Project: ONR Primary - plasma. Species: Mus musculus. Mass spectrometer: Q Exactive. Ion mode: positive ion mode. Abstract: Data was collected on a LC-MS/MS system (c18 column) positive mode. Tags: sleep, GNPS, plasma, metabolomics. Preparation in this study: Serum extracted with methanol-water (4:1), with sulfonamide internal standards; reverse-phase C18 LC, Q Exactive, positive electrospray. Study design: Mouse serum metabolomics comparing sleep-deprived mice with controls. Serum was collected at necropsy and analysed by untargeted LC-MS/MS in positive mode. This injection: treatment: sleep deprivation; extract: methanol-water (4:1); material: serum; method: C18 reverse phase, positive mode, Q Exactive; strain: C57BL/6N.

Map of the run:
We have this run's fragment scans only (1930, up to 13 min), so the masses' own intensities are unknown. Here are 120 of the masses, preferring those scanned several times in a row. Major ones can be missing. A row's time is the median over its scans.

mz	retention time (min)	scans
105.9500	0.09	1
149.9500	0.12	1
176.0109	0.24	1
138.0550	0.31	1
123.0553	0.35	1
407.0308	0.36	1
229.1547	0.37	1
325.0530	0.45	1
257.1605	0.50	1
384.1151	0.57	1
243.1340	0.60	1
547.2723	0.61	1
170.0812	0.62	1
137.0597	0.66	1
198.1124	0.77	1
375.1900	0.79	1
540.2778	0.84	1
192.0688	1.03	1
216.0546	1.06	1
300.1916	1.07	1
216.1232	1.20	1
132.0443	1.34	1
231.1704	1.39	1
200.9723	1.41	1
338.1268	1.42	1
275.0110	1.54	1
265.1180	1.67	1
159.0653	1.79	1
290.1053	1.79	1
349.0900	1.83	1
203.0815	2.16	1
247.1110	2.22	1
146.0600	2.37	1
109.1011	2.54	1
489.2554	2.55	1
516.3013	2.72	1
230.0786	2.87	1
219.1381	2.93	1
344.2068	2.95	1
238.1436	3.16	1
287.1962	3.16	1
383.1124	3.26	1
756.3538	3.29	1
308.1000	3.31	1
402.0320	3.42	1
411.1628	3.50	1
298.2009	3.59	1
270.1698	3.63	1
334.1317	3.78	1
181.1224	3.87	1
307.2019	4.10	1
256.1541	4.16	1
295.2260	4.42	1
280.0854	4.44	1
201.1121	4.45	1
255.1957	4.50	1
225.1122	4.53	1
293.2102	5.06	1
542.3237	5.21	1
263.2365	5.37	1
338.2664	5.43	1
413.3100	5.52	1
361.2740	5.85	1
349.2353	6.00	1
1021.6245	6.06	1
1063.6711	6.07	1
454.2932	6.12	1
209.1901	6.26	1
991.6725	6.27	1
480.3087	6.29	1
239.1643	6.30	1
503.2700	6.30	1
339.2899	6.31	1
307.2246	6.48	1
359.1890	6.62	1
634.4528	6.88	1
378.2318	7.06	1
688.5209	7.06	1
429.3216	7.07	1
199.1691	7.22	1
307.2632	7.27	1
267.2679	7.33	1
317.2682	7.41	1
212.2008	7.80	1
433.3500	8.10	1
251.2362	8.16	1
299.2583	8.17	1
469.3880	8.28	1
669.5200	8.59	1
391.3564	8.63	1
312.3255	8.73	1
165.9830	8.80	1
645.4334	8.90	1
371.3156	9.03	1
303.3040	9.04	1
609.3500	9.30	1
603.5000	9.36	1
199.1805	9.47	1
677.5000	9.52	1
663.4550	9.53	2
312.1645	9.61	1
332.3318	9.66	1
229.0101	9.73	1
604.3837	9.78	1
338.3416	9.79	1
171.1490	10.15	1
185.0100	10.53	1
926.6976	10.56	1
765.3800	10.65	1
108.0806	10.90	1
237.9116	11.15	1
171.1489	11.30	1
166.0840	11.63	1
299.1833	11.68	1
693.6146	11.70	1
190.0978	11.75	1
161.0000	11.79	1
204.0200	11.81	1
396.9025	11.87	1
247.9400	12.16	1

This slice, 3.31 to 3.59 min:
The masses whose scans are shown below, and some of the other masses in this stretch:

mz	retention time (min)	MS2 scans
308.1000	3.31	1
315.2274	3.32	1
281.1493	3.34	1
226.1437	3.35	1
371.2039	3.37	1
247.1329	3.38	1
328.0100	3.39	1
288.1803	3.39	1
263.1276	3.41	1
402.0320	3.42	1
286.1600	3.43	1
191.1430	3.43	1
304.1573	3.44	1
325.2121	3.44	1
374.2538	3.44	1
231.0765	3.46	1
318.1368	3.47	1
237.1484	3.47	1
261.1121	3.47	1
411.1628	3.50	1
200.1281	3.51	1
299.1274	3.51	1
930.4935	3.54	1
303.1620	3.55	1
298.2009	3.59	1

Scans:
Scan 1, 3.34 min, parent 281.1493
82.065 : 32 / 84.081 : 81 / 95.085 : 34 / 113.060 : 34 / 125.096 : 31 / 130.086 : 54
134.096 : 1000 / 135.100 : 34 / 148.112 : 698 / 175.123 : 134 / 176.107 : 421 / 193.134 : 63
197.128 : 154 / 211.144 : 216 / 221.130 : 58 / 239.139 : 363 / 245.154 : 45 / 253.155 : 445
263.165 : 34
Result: Likely formula C14H20N2O4 ([M+H]+, ion C14H21N2O4+). Class: Carboxylic acids and derivatives.
Annotated peaks:
253.155 = C13H21N2O3+ (loss of CO)
239.139 = C12H19N2O3+ (loss of C2H2O)
211.144 = C11H19N2O2+ (loss of C3H2O2)
197.128 = C10H17N2O2+ (loss of C4H4O2)
193.134 = C11H17N2O+ (loss of C3H4O3)
176.107 = C11H14NO+
175.123 = C11H15N2+
148.112 = C10H14N+
134.096 = C9H12N+
130.086 = C6H12NO2+
84.081 = C5H10N+
Ranked candidates for C14H20N2O4 [M+H]+:
CC(=O)NC(CCCCn1c(C)ccc1C=O)C(=O)O (in silico) (0.14)
CC(=O)NC1C=CC(CCC(NC(C)=O)C(=O)O)C=C1 (0.09)
CC(=O)NC(CCCCn1cccc1C(C)=O)C(=O)O (in silico) (0.04)
something else (0.73)

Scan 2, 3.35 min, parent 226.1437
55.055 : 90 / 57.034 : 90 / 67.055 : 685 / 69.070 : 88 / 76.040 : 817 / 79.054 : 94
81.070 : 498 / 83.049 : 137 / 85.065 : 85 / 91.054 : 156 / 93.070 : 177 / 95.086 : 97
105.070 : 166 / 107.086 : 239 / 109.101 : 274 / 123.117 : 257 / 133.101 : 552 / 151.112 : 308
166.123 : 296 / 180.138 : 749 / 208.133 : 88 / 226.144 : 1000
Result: Level 3: related to the [M+H-H2O]+ ion of 3-hydroxydecanoyl glycine, CCCCCCCC(O)CC(=O)NCC(=O)O, with -H2 (-2.0157 Da). 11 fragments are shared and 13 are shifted. That gives C12H20NO3+. The link is tentative.
Annotated peaks:
226.144 = precursor
208.133 = C12H18NO2+ (loss of H2O)
180.138 = C11H18NO+ (loss of CH2O2)
151.112 = C10H15O+ (loss of C2H5NO2)
133.101 = C10H13+ (loss of C2H7NO3)
123.117 = C9H15+
109.101 = C8H13+
107.086 = C8H11+
105.070 = C8H9+
95.086 = C7H11+
93.070 = C7H9+
91.054 = C7H7+
85.065 = C5H9O+
83.049 = C5H7O+
81.070 = C6H9+
79.054 = C6H7+
76.040 = C2H6NO2+
69.070 = C5H9+
67.055 = C5H7+
57.034 = C3H5O+
55.055 = C4H7+

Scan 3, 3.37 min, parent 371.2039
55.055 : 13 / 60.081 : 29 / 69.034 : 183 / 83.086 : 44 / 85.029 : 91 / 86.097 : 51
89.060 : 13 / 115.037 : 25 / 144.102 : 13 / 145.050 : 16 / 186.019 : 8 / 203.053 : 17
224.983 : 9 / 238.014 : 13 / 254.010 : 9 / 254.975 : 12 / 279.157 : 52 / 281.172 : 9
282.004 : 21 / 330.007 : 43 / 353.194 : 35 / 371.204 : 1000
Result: Losses from the precursor: H2O to 353.194. By mass alone: 144.102 C7H14NO2+, 89.060 C4H9O2+, 86.097 C5H12N+, 85.029 C4H5O2+, 83.086 C6H11+, 69.034 C4H5O+, 60.081 C3H10N+, 55.055 C4H7+. Possible markers: 86.097 (leucine or isoleucine immonium), 85.029 (the acylcarnitine marker).

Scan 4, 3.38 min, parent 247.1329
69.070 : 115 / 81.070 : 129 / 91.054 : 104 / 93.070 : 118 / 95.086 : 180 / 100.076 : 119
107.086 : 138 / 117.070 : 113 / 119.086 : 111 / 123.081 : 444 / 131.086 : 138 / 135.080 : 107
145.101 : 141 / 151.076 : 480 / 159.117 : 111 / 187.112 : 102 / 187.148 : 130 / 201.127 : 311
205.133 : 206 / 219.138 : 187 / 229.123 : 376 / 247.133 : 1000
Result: Losses from the precursor: H2O to 229.123, CO to 219.138, CH2O2 to 201.127, C2H4O2 to 187.112. By mass alone: 159.117 C12H15+, 145.101 C11H13+, 135.080 C9H11O+, 131.086 C10H11+, 123.081 C8H11O+, 119.086 C9H11+, 117.070 C9H9+, 107.086 C8H11+, 100.076 C5H10NO+, 95.086 C7H11+, 93.070 C7H9+, 91.054 C7H7+, 81.070 C6H9+, 69.070 C5H9+. Possible markers: 91.054 (benzyl or tropylium).

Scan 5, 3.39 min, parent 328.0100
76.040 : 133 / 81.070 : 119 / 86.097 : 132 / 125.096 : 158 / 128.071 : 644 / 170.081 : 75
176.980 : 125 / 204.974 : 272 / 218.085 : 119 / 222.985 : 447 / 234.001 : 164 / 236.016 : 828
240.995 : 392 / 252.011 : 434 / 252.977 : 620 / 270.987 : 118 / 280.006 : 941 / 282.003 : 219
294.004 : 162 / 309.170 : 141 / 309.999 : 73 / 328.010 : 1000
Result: Losses from the precursor: CH4S to 280.006, C2H5NO2 to 252.977. By mass alone: 125.096 C8H13O+, 86.097 C5H12N+, 81.070 C6H9+, 76.040 C2H6NO2+. Tentative formulas, best first: C10H11NNaO8S+, score 0.24.

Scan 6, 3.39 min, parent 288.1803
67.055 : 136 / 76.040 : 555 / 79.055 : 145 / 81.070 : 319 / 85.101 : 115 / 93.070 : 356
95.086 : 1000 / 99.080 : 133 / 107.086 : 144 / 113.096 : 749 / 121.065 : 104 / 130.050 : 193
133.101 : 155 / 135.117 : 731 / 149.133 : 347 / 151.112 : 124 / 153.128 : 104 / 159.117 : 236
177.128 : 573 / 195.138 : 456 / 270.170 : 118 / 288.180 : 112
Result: Likely formula C14H25NO5 ([M+H]+, ion C14H26NO5+). Class: Carboxylic acids and derivatives.
Annotated peaks:
288.180 = precursor
270.170 = C14H24NO4+ (loss of H2O)
195.138 = C12H19O2+ (loss of C2H7NO3)
177.128 = C12H17O+
159.117 = C12H15+
153.128 = C10H17O+
151.112 = C10H15O+
149.133 = C11H17+
135.117 = C10H15+
133.101 = C10H13+
130.050 = C5H8NO3+
121.065 = C8H9O+
113.096 = C7H13O+
107.086 = C8H11+
99.080 = C6H11O+
95.086 = C7H11+
93.070 = C7H9+
85.101 = C6H13+
81.070 = C6H9+
79.055 = C6H7+
76.040 = C2H6NO2+
67.055 = C5H7+

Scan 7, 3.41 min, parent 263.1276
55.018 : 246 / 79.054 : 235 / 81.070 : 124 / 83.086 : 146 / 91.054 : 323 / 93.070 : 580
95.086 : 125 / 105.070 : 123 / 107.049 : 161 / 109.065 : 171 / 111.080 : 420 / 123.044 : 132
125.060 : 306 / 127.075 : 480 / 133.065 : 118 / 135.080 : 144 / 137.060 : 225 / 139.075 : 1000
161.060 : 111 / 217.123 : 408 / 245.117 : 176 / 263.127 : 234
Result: Ion formula C15H19O4+; adduct and structure open.
Annotated peaks:
263.127 = precursor
245.117 = C15H17O3+ (loss of H2O)
217.123 = C14H17O2+ (loss of CH2O2)
161.060 = C10H9O2+
139.075 = C8H11O2+
137.060 = C8H9O2+
135.080 = C9H11O+
133.065 = C9H9O+
127.075 = C7H11O2+
125.060 = C7H9O2+
123.044 = C7H7O2+
111.080 = C7H11O+
109.065 = C7H9O+
107.049 = C7H7O+
105.070 = C8H9+
95.086 = C7H11+
93.070 = C7H9+
91.054 = C7H7+
83.086 = C6H11+
81.070 = C6H9+
79.054 = C6H7+
55.018 = C3H3O+

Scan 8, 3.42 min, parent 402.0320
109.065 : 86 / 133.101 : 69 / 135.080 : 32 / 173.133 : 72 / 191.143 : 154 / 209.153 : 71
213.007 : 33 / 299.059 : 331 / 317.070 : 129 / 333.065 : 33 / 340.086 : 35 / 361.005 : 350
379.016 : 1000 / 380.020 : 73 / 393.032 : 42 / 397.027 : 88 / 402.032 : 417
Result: By mass alone: 173.133 C13H17+, 133.101 C10H13+, 109.065 C7H9O+.

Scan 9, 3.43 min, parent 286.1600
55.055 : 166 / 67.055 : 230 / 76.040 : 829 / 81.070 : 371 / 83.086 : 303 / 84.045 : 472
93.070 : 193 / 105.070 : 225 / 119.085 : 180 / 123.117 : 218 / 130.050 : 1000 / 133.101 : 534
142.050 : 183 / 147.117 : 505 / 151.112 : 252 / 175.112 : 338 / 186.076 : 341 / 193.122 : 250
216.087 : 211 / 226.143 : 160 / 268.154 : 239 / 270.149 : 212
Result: By mass alone: 151.112 C10H15O+, 147.117 C11H15+, 133.101 C10H13+, 123.117 C9H15+, 119.085 C9H11+, 105.070 C8H9+, 93.070 C7H9+, 84.045 C4H6NO+, 83.086 C6H11+, 81.070 C6H9+, 76.040 C2H6NO2+, 67.055 C5H7+, 55.055 C4H7+. Possible markers: 84.045 (glutamate or glutamine fragment).

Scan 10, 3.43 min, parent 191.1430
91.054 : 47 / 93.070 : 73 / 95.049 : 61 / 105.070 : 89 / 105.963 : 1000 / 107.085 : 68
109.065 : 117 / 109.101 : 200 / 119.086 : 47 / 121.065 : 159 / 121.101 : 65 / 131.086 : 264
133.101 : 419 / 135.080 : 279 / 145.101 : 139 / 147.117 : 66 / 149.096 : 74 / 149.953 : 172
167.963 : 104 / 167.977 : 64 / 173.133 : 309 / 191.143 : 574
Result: Likely formula C13H18O ([M+H]+, ion C13H19O+).
Annotated peaks:
191.143 = precursor
173.133 = C13H17+ (loss of H2O)
149.096 = C10H13O+ (loss of C3H6)
147.117 = C11H15+ (loss of C2H4O)
145.101 = C11H13+ (loss of C2H6O)
135.080 = C9H11O+ (loss of C4H8)
133.101 = C10H13+ (loss of C3H6O)
131.086 = C10H11+ (loss of C3H8O)
121.101 = C9H13+ (loss of C4H6O)
121.065 = C8H9O+ (loss of C5H10)
119.086 = C9H11+ (loss of C4H8O)
109.101 = C8H13+ (loss of C5H6O)
109.065 = C7H9O+ (loss of C6H10)
107.085 = C8H11+ (loss of C5H8O)
105.070 = C8H9+ (loss of C5H10O)
95.049 = C6H7O+ (loss of C7H12)
93.070 = C7H9+ (loss of C6H10O)
91.054 = C7H7+
Ranked candidates for C13H18O [M+H]+:
Damascenone, CC=CC(=O)C1=C(C)C=CCC1(C)C (0.42)
4-[(E)-but-2-enylidene]-3,5,5-trimethylcyclohex-2-en-1-one, CC=CC=C1C(C)=CC(=O)CC1(C)C (0.19)
1,5,9-trimethylbicyclo[4.3.1]deca-4,8-dien-3-one, CC1=CC(=O)CC2(C)CC1CC=C2C (0.06)
4,8,8a-trimethyl-1,4a,5,6-tetrahydronaphthalen-2-one, CC1=CC(=O)CC2(C)C(C)=CCCC12 (0.05)
something else (0.28)

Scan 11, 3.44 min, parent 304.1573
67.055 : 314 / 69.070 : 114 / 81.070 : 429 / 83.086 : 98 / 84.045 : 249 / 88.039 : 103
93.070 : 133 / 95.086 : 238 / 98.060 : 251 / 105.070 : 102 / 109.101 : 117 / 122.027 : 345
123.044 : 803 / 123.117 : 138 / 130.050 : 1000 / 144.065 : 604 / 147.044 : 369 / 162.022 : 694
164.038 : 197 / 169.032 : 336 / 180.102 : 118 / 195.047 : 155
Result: Tentative composition C14H26NO4S+.
Annotated peaks:
180.102 = C10H14NO2+
164.038 = C5H10NO3S+
162.022 = C5H8NO3S+
147.044 = C9H7O2+
144.065 = C6H10NO3+
130.050 = C5H8NO3+
123.117 = C9H15+
123.044 = C7H7O2+
122.027 = C3H8NO2S+
109.101 = C8H13+
105.070 = C8H9+
98.060 = C5H8NO+
95.086 = C7H11+
93.070 = C7H9+
88.039 = C3H6NO2+
84.045 = C4H6NO+
83.086 = C6H11+
81.070 = C6H9+
69.070 = C5H9+
67.055 = C5H7+

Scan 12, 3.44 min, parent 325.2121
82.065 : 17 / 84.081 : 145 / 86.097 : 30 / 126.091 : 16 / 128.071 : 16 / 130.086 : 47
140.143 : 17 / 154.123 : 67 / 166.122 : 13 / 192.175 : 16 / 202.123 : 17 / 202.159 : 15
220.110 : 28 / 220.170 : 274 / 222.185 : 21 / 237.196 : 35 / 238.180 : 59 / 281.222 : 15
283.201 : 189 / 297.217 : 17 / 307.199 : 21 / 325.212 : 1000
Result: Level 4: C17H28N2O4 | [M+H]+.
Annotated peaks:
325.212 = precursor
297.217 = C16H29N2O3+ (loss of CO)
283.201 = C15H27N2O3+ (loss of C2H2O)
281.222 = C16H29N2O2+ (loss of CO2)
238.180 = C14H24NO2+ (loss of C3H5NO2)
237.196 = C14H25N2O+ (loss of C3H4O3)
222.185 = C14H24NO+
220.170 = C14H22NO+
220.110 = C13H16O3+•
202.159 = C14H20N+
192.175 = C13H22N+
166.122 = C10H16NO+
154.123 = C9H16NO+
140.143 = C9H18N+
130.086 = C6H12NO2+
128.071 = C6H10NO2+
126.091 = C7H12NO+
86.097 = C5H12N+
84.081 = C5H10N+
82.065 = C5H8N+

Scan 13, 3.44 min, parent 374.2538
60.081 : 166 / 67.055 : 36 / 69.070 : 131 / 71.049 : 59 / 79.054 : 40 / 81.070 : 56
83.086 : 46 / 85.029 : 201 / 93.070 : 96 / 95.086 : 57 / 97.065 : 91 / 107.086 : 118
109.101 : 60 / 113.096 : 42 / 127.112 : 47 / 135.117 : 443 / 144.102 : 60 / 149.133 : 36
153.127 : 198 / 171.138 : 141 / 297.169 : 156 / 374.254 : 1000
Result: [M+H]+ of CAR 12:1;O2, C19H35NO6 (rule-based lipid annotation).
Annotated peaks:
374.254 = precursor
297.169 = C16H25O5+
171.138 = C10H19O2+
153.127 = C10H17O+
149.133 = C11H17+
144.102 = C7H14NO2+
135.117 = C10H15+
127.112 = C8H15O+
113.096 = C7H13O+
109.101 = C8H13+
107.086 = C8H11+
97.065 = C6H9O+
95.086 = C7H11+
93.070 = C7H9+
85.029 = C4H5O2+
83.086 = C6H11+
81.070 = C6H9+
79.054 = C6H7+
71.049 = C4H7O+
69.070 = C5H9+
67.055 = C5H7+
60.081 = C3H10N+

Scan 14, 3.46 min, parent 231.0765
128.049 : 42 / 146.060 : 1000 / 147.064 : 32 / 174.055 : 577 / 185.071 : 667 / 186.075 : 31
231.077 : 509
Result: Likely formula C12H10N2O3 ([M+H]+, ion C12H11N2O3+). Class: Carboxylic acids and derivatives.
Annotated peaks:
231.077 = precursor
185.071 = C11H9N2O+ (loss of CH2O2)
174.055 = C10H8NO2+ (loss of C2H3NO)
146.060 = C9H8NO+ (loss of C3H3NO2)
128.049 = C9H6N+
Ranked candidates for C12H10N2O3 [M+H]+:
2-(quinoline-2-carbonylamino)acetic acid, O=C(O)CNC(=O)c1ccc2ccccc2n1 (0.45)
2-(isoquinoline-1-carbonylamino)acetic acid, O=C(O)CNC(=O)c1nccc2ccccc12 (in silico) (0.08)
something else (0.47)

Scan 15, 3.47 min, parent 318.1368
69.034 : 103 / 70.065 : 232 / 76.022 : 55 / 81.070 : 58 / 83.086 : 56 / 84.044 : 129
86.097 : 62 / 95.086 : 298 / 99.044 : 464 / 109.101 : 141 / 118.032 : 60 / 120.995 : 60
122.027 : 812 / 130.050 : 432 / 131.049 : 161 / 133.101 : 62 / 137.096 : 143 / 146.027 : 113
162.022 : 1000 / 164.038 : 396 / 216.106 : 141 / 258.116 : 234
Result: Tentative composition C14H24NO5S+.
Annotated peaks:
258.116 = C12H20NO3S+ (loss of C2H4O2)
216.106 = C10H18NO2S+
164.038 = C5H10NO3S+
162.022 = C5H8NO3S+
146.027 = C5H8NO2S+
137.096 = C9H13O+
133.101 = C10H13+
131.049 = C9H7O+
130.050 = C5H8NO3+
122.027 = C3H8NO2S+
120.995 = C3H5O3S+
118.032 = C4H8NOS+
109.101 = C8H13+
99.044 = C5H7O2+
95.086 = C7H11+
86.097 = C5H12N+
84.044 = C4H6NO+
83.086 = C6H11+
81.070 = C6H9+
76.022 = C2H6NS+
70.065 = C4H8N+
69.034 = C4H5O+

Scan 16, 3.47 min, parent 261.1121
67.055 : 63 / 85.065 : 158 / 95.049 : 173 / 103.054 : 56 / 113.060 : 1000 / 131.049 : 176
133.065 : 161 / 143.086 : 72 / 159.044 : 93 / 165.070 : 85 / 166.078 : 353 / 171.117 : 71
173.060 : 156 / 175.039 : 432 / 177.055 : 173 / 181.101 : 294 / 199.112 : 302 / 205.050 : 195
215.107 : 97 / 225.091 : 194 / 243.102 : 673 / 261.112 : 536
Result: Ion formula C15H17O4+; adduct and structure open.
Annotated peaks:
261.112 = precursor
243.102 = C15H15O3+ (loss of H2O)
225.091 = C15H13O2+ (loss of 2 H2O)
215.107 = C14H15O2+ (loss of CH2O2)
205.050 = C11H9O4+ (loss of C4H8)
199.112 = C14H15O+ (loss of CH2O3)
181.101 = C14H13+ (loss of CH4O4)
177.055 = C10H9O3+ (loss of C5H8O)
175.039 = C10H7O3+ (loss of C5H10O)
173.060 = C11H9O2+ (loss of C4H8O2)
171.117 = C13H15+ (loss of C2H2O4)
166.078 = C13H10+•
165.070 = C13H9+
159.044 = C10H7O2+
143.086 = C11H11+
133.065 = C9H9O+
131.049 = C9H7O+
113.060 = C6H9O2+
103.054 = C8H7+
95.049 = C6H7O+
85.065 = C5H9O+
67.055 = C5H7+

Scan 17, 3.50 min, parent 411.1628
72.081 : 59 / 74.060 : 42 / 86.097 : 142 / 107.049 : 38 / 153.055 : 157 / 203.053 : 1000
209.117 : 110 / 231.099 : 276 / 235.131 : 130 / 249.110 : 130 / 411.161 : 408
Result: Losses from the precursor: C6H10O5 to 249.110, C6H8O6 to 235.131, C6H12O6 to 231.099. By mass alone: 153.055 C8H9O3+, 86.097 C5H12N+, 72.081 C4H10N+.

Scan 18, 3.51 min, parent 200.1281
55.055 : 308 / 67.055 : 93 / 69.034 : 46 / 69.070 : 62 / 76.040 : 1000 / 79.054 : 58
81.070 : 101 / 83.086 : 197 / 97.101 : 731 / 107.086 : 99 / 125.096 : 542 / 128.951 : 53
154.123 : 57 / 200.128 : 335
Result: Ion formula C10H18NO3+; adduct and structure open. Class: Carboxylic acids and derivatives.
Annotated peaks:
200.128 = precursor
154.123 = C9H16NO+ (loss of CH2O2)
125.096 = C8H13O+ (loss of C2H5NO2)
107.086 = C8H11+ (loss of C2H7NO3)
97.101 = C7H13+
83.086 = C6H11+
81.070 = C6H9+
79.054 = C6H7+
76.040 = C2H6NO2+
69.070 = C5H9+
69.034 = C4H5O+
67.055 = C5H7+
55.055 = C4H7+

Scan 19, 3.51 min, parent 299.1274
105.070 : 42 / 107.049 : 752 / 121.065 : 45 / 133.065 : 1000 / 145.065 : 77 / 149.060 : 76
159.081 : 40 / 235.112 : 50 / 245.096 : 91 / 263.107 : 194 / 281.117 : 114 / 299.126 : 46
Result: [M+H]+ of Enterolactone (C18H18O4); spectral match. O=C1OCC(Cc2cccc(O)c2)C1Cc1cccc(O)c1. Belongs to Lignans, neolignans and related compounds > Furanoid lignans.
Annotated peaks:
299.126 = precursor
281.117 = C18H17O3+ (loss of H2O)
263.107 = C18H15O2+ (loss of 2 H2O)
245.096 = C18H13O+ (loss of 3 H2O)
235.112 = C17H15O+ (loss of CH2O2 + H2O)
159.081 = C11H11O+
149.060 = C9H9O2+
145.065 = C10H9O+
133.065 = C9H9O+
121.065 = C8H9O+
107.049 = C7H7O+ (*Cc1cccc(O)c1)
105.070 = C8H9+

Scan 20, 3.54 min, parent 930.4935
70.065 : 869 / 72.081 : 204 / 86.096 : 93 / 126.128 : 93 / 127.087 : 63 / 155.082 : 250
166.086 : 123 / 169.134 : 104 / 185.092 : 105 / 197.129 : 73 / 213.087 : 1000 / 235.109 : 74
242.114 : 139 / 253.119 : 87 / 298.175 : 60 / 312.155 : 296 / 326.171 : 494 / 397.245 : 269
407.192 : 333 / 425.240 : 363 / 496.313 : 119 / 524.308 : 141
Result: Likely formula C44H67N9O13 ([M+H]+, ion C44H68N9O13+).
Annotated peaks:
312.155 = C14H22N3O5+
242.114 = C10H16N3O4+
235.109 = C12H15N2O3+
213.087 = C9H13N2O4+
197.129 = C10H17N2O2+
185.092 = C8H13N2O3+
169.134 = C9H17N2O+
166.086 = C9H12NO2+
155.082 = C7H11N2O2+
127.087 = C6H11N2O+
126.128 = C8H16N+
86.096 = C5H12N+
72.081 = C4H10N+
70.065 = C4H8N+

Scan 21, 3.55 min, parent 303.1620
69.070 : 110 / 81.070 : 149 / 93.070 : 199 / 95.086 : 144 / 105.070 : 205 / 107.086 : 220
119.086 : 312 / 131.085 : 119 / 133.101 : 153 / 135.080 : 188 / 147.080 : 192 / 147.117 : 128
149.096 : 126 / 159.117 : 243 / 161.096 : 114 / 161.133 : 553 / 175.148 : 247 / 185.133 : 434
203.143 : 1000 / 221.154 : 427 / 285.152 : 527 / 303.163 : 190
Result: Losses from the precursor: H2O to 285.152. Tentative formulas, best first: C15H27O4S+, score 0.85. If right, neutral C15H26O4S, [M+H]+. If C15H27O4S+: fragments: 285.152 C15H25O3S+, 221.154 C14H21O2+, 203.143 C14H19O+, 185.133 C14H17+, 175.148 C13H19+, 161.133 C12H17+, 161.096 C11H13O+, 159.117 C12H15+, 149.096 C10H13O+, 147.117 C11H15+, 147.080 C10H11O+, 135.080 C9H11O+, 133.101 C10H13+, 131.085 C10H11+, 119.086 C9H11+, 107.086 C8H11+, 105.070 C8H9+, 95.086 C7H11+, 93.070 C7H9+, 81.070 C6H9+, 69.070 C5H9+.

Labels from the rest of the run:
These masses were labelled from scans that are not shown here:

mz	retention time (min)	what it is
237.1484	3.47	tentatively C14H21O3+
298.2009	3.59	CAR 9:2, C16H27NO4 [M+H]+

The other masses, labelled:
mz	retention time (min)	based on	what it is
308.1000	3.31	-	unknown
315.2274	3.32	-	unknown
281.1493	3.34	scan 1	probably C14H20N2O4 [M+H]+
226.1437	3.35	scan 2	C12H20NO3+
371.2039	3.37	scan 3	unknown
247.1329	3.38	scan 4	unknown
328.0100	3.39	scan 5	unknown
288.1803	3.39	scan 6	probably C14H25NO5 [M+H]+
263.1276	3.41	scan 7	C15H19O4+
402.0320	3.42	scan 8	unknown
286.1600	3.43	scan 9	unknown
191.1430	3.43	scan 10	probably C13H18O [M+H]+
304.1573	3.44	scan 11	tentatively C14H26NO4S+
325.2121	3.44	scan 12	probably C17H28N2O4 [M+H]+
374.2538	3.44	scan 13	CAR 12:1;O2, C19H35NO6 [M+H]+
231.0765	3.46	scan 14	probably C12H10N2O3 [M+H]+
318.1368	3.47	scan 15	tentatively C14H24NO5S+
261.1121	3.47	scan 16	C15H17O4+
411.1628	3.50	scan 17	unknown
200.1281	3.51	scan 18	C10H18NO3+
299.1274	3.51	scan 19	putatively Enterolactone, C18H18O4 [M+H]+
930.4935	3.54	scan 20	probably C44H67N9O13 [M+H]+
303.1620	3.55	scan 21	unknown